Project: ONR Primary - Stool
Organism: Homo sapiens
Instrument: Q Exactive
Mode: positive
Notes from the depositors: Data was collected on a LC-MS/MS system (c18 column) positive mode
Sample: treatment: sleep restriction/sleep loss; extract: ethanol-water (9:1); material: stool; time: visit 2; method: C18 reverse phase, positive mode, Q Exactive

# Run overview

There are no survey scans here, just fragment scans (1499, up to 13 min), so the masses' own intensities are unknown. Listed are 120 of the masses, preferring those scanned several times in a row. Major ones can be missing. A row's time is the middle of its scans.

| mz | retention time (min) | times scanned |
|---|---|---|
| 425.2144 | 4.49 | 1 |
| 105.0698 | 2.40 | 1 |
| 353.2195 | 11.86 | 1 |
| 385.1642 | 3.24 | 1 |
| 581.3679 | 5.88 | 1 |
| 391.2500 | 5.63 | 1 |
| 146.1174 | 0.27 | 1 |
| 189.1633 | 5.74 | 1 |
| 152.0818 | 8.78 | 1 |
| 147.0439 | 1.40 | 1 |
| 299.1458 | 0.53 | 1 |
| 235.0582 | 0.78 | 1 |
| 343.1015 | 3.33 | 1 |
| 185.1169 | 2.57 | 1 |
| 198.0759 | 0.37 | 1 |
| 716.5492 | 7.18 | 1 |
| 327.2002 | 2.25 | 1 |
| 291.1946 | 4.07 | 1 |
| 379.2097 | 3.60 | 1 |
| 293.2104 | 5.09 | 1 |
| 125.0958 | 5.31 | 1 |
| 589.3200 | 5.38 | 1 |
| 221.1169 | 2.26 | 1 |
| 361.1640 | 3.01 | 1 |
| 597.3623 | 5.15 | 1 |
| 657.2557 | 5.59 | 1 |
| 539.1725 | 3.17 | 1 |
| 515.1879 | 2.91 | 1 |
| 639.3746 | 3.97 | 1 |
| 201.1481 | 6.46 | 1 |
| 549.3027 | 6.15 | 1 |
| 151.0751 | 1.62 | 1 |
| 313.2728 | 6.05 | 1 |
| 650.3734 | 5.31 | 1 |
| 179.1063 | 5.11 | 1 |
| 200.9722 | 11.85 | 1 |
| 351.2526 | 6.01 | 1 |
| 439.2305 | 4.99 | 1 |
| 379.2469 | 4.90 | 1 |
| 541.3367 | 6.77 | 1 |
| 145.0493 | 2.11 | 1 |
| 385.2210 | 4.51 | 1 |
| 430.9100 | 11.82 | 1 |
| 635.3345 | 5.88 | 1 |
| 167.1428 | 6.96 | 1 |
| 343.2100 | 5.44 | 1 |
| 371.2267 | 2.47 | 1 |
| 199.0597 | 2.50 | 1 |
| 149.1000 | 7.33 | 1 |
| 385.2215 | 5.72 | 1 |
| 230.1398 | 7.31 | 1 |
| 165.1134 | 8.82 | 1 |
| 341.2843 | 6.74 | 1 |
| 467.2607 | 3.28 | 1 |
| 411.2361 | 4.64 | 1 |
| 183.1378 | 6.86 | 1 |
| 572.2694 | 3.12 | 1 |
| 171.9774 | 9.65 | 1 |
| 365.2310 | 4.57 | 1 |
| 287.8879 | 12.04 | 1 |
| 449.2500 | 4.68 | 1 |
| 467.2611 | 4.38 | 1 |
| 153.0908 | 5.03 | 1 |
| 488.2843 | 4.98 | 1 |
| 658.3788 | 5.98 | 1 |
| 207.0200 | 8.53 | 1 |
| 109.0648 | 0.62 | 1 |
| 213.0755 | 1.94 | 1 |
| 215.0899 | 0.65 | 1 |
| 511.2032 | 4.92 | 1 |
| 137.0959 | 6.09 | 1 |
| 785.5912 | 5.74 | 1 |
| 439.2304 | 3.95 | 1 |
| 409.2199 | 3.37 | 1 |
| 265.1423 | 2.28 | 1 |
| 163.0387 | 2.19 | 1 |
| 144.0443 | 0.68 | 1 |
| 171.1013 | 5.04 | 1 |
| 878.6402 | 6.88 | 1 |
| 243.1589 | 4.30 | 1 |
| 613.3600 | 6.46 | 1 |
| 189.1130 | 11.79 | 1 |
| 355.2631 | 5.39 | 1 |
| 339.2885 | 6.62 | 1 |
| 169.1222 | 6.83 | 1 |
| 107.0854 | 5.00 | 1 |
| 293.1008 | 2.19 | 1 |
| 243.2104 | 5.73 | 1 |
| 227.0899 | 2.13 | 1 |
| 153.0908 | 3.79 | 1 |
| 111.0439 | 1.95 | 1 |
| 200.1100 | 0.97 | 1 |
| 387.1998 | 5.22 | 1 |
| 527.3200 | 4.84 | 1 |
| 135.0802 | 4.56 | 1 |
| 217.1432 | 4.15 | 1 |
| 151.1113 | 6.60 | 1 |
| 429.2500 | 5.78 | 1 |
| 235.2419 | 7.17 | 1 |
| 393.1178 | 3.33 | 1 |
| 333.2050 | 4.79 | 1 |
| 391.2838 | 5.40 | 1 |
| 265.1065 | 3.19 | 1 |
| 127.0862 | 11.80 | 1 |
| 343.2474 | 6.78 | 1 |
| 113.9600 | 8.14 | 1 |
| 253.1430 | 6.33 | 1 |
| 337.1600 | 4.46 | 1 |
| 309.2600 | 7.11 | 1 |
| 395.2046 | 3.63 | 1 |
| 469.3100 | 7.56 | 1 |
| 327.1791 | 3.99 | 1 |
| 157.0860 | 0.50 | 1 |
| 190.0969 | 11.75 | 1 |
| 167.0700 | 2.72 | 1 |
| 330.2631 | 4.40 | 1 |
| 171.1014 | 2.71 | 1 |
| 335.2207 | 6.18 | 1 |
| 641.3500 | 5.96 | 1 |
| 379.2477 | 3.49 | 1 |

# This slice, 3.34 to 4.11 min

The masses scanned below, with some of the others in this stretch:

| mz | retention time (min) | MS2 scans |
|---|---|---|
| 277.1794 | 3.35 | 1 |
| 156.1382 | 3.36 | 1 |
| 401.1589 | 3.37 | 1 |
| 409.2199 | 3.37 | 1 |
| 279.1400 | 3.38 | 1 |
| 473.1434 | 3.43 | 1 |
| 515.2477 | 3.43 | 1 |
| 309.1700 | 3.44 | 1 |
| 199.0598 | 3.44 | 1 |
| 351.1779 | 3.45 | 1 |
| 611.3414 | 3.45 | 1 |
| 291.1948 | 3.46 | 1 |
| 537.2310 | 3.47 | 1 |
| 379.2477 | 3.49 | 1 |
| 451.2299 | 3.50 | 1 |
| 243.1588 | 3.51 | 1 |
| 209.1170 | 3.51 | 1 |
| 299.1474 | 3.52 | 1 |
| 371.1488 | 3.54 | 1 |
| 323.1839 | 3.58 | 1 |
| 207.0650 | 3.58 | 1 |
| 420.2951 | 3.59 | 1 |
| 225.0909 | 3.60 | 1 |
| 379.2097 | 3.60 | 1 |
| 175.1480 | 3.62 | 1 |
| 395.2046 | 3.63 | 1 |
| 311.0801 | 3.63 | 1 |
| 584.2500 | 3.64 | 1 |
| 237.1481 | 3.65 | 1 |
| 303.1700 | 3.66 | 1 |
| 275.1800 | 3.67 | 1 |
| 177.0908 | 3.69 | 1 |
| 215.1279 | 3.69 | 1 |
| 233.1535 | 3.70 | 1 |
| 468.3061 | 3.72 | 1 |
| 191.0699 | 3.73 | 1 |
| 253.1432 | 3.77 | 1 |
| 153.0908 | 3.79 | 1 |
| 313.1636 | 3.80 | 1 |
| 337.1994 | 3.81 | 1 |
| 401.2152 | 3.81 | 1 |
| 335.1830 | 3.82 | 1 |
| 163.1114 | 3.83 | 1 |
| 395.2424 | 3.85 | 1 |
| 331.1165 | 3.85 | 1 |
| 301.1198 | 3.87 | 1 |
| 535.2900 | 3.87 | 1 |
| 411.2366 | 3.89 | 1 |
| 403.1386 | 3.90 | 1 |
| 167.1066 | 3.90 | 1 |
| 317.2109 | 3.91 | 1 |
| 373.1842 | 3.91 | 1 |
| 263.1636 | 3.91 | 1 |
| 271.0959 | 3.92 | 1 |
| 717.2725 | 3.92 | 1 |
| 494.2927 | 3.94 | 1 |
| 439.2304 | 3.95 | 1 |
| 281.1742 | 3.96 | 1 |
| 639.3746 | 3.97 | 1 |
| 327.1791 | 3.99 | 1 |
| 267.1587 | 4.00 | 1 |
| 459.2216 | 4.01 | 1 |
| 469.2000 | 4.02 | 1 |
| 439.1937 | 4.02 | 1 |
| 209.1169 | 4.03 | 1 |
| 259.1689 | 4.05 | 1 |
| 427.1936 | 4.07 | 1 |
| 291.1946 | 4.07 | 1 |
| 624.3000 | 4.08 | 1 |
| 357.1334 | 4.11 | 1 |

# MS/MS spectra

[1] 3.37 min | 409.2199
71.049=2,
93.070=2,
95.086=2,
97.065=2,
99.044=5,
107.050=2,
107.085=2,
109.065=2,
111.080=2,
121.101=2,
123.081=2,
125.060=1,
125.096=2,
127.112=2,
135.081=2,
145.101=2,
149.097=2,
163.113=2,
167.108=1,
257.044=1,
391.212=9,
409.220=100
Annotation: Tentative composition C20H34NaO7+. This scan alone may not settle the call.
Possible structures for C20H34O7 [M+Na]+ (probability):
- 0.11 Rhodojaponin VI, CC1(O)CC23CC(O)C4(O)C(C(O)C(O)C4(C)C)C(C)(O)C2CCC1C3O
- 0.04 Kalmitoxin I, CC1(O)CC23C(O)C1CCC2C(C)(O)C1CC(O)C(C)(C)C1(O)C(O)C3O
- 0.03 CC1(O)CC2(O)CC(O)C3(O)C(C(O)C(O)C3(C)C)C(C)(O)C3CCC1C32
- 0.82 not listed

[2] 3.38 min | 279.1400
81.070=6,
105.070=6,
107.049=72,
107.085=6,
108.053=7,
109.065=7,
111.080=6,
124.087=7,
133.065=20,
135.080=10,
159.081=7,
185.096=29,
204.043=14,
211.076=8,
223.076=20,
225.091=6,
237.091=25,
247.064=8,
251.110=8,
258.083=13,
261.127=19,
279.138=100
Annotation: Losses from the precursor: C2H4 to 251.110. Assigned product ions: 237.091 C16H13O2+, 185.096 C13H13O+, 107.049 C7H7O+. Tentative composition C19H19O2+.

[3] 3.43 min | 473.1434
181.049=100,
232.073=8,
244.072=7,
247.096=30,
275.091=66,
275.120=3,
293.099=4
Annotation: Assigned product ions: 275.091 C15H15O5+, 247.096 C14H15O4+, 181.049 C9H9O4+. Composition C24H25O10+; not identified further.

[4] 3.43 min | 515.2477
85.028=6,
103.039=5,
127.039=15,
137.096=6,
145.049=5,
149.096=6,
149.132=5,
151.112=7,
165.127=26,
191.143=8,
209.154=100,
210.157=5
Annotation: Fragments: 209.154 C13H21O2+, 191.143 C13H19O+, 165.127 C11H17O+, 151.112 C10H15O+, 127.039 C6H7O3+, 85.028 C4H5O2+. Composition C25H39O11+; not identified further. Likely class: Saccharolipids.

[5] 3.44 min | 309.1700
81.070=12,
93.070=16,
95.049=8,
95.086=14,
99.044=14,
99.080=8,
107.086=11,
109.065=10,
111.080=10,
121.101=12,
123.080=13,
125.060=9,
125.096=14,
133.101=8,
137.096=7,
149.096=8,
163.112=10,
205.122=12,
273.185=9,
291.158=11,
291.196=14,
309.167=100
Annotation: Losses from the precursor: C6H10O4 to 163.112. Candidate ion formulas, none certain: C17H25O5+ 0.78. Assuming C17H25O5+: assigned ions: 125.096 C8H13O+, 99.044 C5H7O2+, 95.086 C7H11+, 93.070 C7H9+. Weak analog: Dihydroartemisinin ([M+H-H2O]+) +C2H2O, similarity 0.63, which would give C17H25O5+.

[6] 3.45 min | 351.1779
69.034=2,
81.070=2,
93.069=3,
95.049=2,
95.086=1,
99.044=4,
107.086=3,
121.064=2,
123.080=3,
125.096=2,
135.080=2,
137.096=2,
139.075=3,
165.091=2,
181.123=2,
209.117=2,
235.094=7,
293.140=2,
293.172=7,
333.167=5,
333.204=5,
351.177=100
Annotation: Losses from the precursor: H2O to 333.167. C17H28NaO6+; most likely C17H28O6 as [M+Na]+. No structure assigned. This scan alone may not settle the call.

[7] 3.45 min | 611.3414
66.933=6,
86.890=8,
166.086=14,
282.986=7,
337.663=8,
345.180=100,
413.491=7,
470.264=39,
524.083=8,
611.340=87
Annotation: Fragment formulas: 470.264 C26H36N3O5+, 345.180 C19H25N2O4+, 166.086 C9H12NO2+. C33H47N4O7+; most likely C33H46N4O7 as [M+H]+. No structure assigned. Likely class: Tetrapyrroles and derivatives.
Possible structures for C33H46N4O7 [M+H]+ (probability):
- 0.09 CCC1C(C=C2NC(Cc3[nH]c(CC4NC(=O)C(C(C)O)=C4C)c(C)c3CCC(=O)O)=C(CCC(=O)O)C2C)NC(=O)C1C
- 0.07 CCC1C(CC2=NC(Cc3[nH]c(CC4NC(=O)C(CCO)=C4C)c(C)c3CCC(=O)O)C(CCC(=O)O)=C2C)NC(=O)C1C (in silico)
- 0.04 CCC1=C(C)C(Cc2[nH]c(Cc3[nH]c(CC4NC(=O)C(C)C4CCO)c(C)c3CCC(=O)O)c(CCC(=O)O)c2C)NC1=O (in silico)
- 0.80 not listed

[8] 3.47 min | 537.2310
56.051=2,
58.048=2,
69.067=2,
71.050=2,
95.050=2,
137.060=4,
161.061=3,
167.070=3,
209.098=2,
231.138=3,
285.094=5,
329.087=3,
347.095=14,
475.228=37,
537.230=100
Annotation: Fragment formulas: 347.095 C12H20NaO10+, 285.094 C11H18NaO7+. C25H38NaO11+; most likely C25H38O11 as [M+Na]+. No structure assigned.

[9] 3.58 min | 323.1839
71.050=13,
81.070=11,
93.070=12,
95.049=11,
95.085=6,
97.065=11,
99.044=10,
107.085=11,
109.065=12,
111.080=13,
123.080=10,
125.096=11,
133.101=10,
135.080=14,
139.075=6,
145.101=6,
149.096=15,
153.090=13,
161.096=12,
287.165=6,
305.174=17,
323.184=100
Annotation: Assigned ions: 305.174 C18H25O4+, 149.096 C10H13O+, 135.080 C9H11O+. Tentative composition C18H27O5+.

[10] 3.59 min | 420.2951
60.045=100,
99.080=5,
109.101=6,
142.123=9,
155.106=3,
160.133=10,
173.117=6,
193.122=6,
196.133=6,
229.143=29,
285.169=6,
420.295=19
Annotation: Assigned ions: 229.143 C12H21O4+, 160.133 C8H18NO2+, 142.123 C8H16NO+, 60.045 C2H6NO+. Level 4: C21H41NO7 | [M+H]+.

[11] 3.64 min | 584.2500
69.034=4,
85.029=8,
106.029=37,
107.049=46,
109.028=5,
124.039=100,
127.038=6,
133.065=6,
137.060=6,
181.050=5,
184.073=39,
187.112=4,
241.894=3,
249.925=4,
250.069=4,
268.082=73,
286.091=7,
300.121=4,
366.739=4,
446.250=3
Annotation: Small ions: 124.039 C6H6NO2+, 107.049 C7H7O+, 85.029 C4H5O2+. Candidate ion formulas, none certain: C31H38NO10+ 0.10.

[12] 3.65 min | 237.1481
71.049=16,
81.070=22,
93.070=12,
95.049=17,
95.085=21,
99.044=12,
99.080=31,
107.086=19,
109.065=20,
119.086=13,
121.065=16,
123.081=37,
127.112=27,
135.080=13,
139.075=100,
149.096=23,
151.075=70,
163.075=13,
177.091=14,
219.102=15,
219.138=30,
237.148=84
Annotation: Assigned ions: 151.075 C9H11O2+, 139.075 C8H11O2+, 123.081 C8H11O+. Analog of 1,7,7-Trimethyl-1,2,3,3a,5a,6,7,8-Octahydrocyclopenta[c]pentalene-4-Carboxylic Acid (CC1CCC2C(C(=O)O)=CC3CC(C)(C)CC132); mass difference +1.9793, +O -CH2. That gives C14H20O3 ([M+H]+). The formula is firmer than the structure.

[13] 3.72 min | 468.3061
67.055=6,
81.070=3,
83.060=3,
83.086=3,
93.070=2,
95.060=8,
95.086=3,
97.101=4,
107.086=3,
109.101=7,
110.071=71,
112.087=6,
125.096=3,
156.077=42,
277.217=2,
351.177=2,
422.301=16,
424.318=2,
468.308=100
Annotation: Peaks explained: 422.301 C23H40N3O4+, 156.077 C6H10N3O2+, 110.071 C5H8N3+. C24H42N3O6+; most likely C24H41N3O6 as [M+H]+. No structure assigned.

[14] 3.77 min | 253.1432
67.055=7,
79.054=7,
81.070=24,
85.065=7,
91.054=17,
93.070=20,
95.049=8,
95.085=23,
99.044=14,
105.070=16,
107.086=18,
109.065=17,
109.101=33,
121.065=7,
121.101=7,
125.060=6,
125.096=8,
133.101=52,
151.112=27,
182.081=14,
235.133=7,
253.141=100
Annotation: Assigned ions: 133.101 C10H13+, 109.101 C8H13+. Level 3: related to the [M+H]+ ion of Jasmonic acid, CCC=CCC1C(=O)CCC1CC(=O)O, with +C2H2O (+42.0106 Da). So [M+H]+ of C14H20O4. Treat the relationship as a lead only.

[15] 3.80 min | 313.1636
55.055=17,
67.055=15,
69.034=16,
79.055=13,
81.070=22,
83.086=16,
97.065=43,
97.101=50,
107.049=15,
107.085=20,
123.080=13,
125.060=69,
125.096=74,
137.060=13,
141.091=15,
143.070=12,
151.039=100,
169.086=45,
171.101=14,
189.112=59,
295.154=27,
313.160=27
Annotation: Composition C16H25O6+; not identified further.

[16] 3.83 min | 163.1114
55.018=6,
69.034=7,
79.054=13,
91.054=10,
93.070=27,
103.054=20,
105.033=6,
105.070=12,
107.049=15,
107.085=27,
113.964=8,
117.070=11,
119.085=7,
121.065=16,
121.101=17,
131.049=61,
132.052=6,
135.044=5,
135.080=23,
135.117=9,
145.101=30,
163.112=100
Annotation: Losses from the precursor: H2O to 145.101, C2H4 to 135.080, C2H2O to 121.101, C3H6 to 121.065. Assigned ions: 145.101 C11H13+, 135.080 C9H11O+, 121.101 C9H13+, 107.085 C8H11+, 103.054 C8H7+, 93.070 C7H9+. Composition C11H15O+; not identified further.

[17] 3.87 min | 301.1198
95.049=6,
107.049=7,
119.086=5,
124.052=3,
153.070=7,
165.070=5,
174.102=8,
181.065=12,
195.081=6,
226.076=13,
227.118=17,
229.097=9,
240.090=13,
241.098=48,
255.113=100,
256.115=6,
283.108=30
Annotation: Losses from the precursor: C2H4O2 to 241.098. Small ions: 174.102 C10H12N3+, 107.049 C7H7O+, 95.049 C6H7O+.

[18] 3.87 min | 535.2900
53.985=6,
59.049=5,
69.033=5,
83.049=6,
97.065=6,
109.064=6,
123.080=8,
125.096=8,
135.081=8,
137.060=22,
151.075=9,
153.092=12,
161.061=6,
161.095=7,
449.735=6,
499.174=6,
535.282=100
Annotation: Small ions: 137.060 C8H9O2+, 125.096 C8H13O+, 109.064 C7H9O+, 97.065 C6H9O+, 69.033 C4H5O+.

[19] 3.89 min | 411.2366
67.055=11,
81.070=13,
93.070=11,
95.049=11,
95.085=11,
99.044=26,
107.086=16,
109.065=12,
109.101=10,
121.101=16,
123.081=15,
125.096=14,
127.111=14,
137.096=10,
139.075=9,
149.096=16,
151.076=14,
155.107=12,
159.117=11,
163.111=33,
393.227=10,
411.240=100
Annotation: Peaks explained: 163.111 C11H15O+, 121.101 C9H13+, 107.086 C8H11+, 99.044 C5H7O2+. Composition C22H35O7+; not identified further.

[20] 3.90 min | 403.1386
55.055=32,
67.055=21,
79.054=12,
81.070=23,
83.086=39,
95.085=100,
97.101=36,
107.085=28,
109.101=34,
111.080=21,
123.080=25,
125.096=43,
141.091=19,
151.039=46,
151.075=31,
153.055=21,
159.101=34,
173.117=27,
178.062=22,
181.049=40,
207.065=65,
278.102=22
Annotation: Tentative composition C21H23O8+. This ion alone may not settle the call.

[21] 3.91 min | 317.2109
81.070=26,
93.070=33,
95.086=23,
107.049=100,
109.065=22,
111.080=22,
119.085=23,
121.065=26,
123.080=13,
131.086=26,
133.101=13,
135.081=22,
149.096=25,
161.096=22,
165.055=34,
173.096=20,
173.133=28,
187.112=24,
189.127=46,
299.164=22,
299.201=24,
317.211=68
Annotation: Fragment formulas: 189.127 C13H17O+, 107.049 C7H7O+. C20H29O3+; most likely C20H28O3 as [M+H]+. No structure assigned.

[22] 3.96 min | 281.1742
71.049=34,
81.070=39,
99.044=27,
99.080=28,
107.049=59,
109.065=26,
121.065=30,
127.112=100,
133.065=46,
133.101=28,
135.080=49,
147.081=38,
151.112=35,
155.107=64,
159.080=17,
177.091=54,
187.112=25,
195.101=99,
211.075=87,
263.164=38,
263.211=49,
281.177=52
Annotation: Fragments: 195.101 C11H15O3+, 177.091 C11H13O2+, 155.107 C9H15O2+, 135.080 C9H11O+, 127.112 C8H15O+, 107.049 C7H7O+. C16H25O4+; most likely C16H24O4 as [M+H]+. No structure assigned.

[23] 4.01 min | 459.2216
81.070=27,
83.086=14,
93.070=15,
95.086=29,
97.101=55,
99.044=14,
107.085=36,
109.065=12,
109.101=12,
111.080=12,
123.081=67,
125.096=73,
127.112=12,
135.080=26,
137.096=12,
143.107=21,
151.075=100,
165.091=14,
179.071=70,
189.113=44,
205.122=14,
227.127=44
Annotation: Fragments: 151.075 C9H11O2+, 125.096 C8H13O+. C22H35O10+; most likely C22H34O10 as [M+H]+. No structure assigned.

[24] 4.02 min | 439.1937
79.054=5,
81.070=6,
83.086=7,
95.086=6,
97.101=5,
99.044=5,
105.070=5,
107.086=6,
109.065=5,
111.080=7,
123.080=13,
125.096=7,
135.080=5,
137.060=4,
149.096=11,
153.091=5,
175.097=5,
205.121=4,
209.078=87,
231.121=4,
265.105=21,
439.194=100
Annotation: Assigned product ions: 265.105 C12H18NaO5+, 209.078 C9H14NaO4+, 149.096 C10H13O+, 125.096 C8H13O+, 123.080 C8H11O+, 111.080 C7H11O+. C20H32NaO9+; most likely C20H32O9 as [M+Na]+. No structure assigned.

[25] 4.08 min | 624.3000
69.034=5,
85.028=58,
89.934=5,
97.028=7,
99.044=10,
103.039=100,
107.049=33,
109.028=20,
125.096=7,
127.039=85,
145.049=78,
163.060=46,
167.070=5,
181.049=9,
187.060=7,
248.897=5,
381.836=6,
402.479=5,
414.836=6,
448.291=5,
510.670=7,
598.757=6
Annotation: Assigned ions: 163.060 C6H11O5+, 145.049 C6H9O4+, 127.039 C6H7O3+, 107.049 C7H7O+, 103.039 C4H7O3+, 85.028 C4H5O2+. C31H46NO12+; most likely C31H42O12 as [M+NH4]+. No structure assigned. Likely class: Saccharolipids.
Possible structures for C31H42O12 [M+NH4]+ (probability):
- 0.15 CC(O)(CC(=O)O)CC(=O)OCC1OC(OC(CCCCc2ccc(O)cc2)CCc2ccc(O)cc2)C(O)C(O)C1O (in silico)
- 0.85 not listed

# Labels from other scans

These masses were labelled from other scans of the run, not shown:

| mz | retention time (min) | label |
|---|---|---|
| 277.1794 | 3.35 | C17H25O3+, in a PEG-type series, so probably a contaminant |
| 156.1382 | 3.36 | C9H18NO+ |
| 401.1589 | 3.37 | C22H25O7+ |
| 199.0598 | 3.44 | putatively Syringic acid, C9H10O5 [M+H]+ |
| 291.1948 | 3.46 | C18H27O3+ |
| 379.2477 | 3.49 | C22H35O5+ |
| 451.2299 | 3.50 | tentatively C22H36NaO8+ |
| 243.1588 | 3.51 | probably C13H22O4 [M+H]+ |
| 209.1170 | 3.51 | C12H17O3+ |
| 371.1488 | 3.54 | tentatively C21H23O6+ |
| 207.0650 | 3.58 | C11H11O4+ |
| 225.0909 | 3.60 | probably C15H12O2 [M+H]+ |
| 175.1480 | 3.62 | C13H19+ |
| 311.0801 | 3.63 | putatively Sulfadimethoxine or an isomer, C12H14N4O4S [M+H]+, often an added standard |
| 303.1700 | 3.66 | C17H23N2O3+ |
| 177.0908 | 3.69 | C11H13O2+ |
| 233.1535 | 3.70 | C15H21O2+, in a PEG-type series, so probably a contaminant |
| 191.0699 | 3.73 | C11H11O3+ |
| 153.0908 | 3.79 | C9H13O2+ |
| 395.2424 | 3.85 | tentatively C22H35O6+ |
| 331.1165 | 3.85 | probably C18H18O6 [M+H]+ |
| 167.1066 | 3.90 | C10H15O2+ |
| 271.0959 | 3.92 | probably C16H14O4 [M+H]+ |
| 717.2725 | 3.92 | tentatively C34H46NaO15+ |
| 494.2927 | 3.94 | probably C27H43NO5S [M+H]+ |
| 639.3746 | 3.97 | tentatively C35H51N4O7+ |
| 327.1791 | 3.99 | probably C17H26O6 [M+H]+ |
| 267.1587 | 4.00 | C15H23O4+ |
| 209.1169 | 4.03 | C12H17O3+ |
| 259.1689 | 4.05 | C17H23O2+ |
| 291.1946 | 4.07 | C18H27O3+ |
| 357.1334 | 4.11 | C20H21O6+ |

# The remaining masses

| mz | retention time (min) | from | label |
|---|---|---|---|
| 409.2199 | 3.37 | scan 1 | tentatively C20H34NaO7+ |
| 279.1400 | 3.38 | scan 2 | tentatively C19H19O2+ |
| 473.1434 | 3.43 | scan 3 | C24H25O10+ |
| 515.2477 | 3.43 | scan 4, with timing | probably [M+H]+ of the molecule that gives 537.2310 (C25H38O11) |
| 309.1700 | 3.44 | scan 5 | unknown |
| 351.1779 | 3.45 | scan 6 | probably C17H28O6 [M+Na]+ |
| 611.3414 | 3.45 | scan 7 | probably C33H46N4O7 [M+H]+ |
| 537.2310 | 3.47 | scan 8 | probably C25H38O11 [M+Na]+ |
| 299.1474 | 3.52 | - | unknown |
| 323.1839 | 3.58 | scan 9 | tentatively C18H27O5+ |
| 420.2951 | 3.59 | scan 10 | probably C21H41NO7 [M+H]+ |
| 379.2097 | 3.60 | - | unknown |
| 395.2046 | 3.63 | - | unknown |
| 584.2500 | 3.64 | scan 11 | unknown |
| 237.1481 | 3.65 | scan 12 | probably C14H20O3 [M+H]+ |
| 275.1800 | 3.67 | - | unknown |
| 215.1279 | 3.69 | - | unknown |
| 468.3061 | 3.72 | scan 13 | probably C24H41N3O6 [M+H]+ |
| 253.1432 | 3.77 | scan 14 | probably C14H20O4 [M+H]+ |
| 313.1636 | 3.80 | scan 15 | C16H25O6+ |
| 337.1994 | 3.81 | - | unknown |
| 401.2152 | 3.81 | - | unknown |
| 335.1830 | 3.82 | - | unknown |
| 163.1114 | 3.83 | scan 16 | C11H15O+ |
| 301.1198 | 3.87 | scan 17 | unknown |
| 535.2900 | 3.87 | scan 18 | unknown |
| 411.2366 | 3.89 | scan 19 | C22H35O7+ |
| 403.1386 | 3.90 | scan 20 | tentatively C21H23O8+ |
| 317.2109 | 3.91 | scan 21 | probably C20H28O3 [M+H]+ |
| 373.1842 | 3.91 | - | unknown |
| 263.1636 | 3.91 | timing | probably [M+H-H2O]+ of the molecule that gives 281.1742 (C16H24O4) |
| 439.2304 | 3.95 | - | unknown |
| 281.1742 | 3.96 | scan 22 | probably C16H24O4 [M+H]+ |
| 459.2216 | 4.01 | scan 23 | probably C22H34O10 [M+H]+ |
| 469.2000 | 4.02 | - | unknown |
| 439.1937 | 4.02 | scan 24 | probably C20H32O9 [M+Na]+ |
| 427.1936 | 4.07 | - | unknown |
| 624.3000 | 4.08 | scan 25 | probably C31H42O12 [M+NH4]+ |

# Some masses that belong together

- At 3.47 min, 2 masses probably come from one molecule, C25H38O11: 537.2310 [M+Na]+ and 515.2477 [M+H]+.
- At 3.96 min, 2 masses probably come from one molecule, C16H24O4: 281.1742 [M+H]+ and 263.1636 [M+H-H2O]+.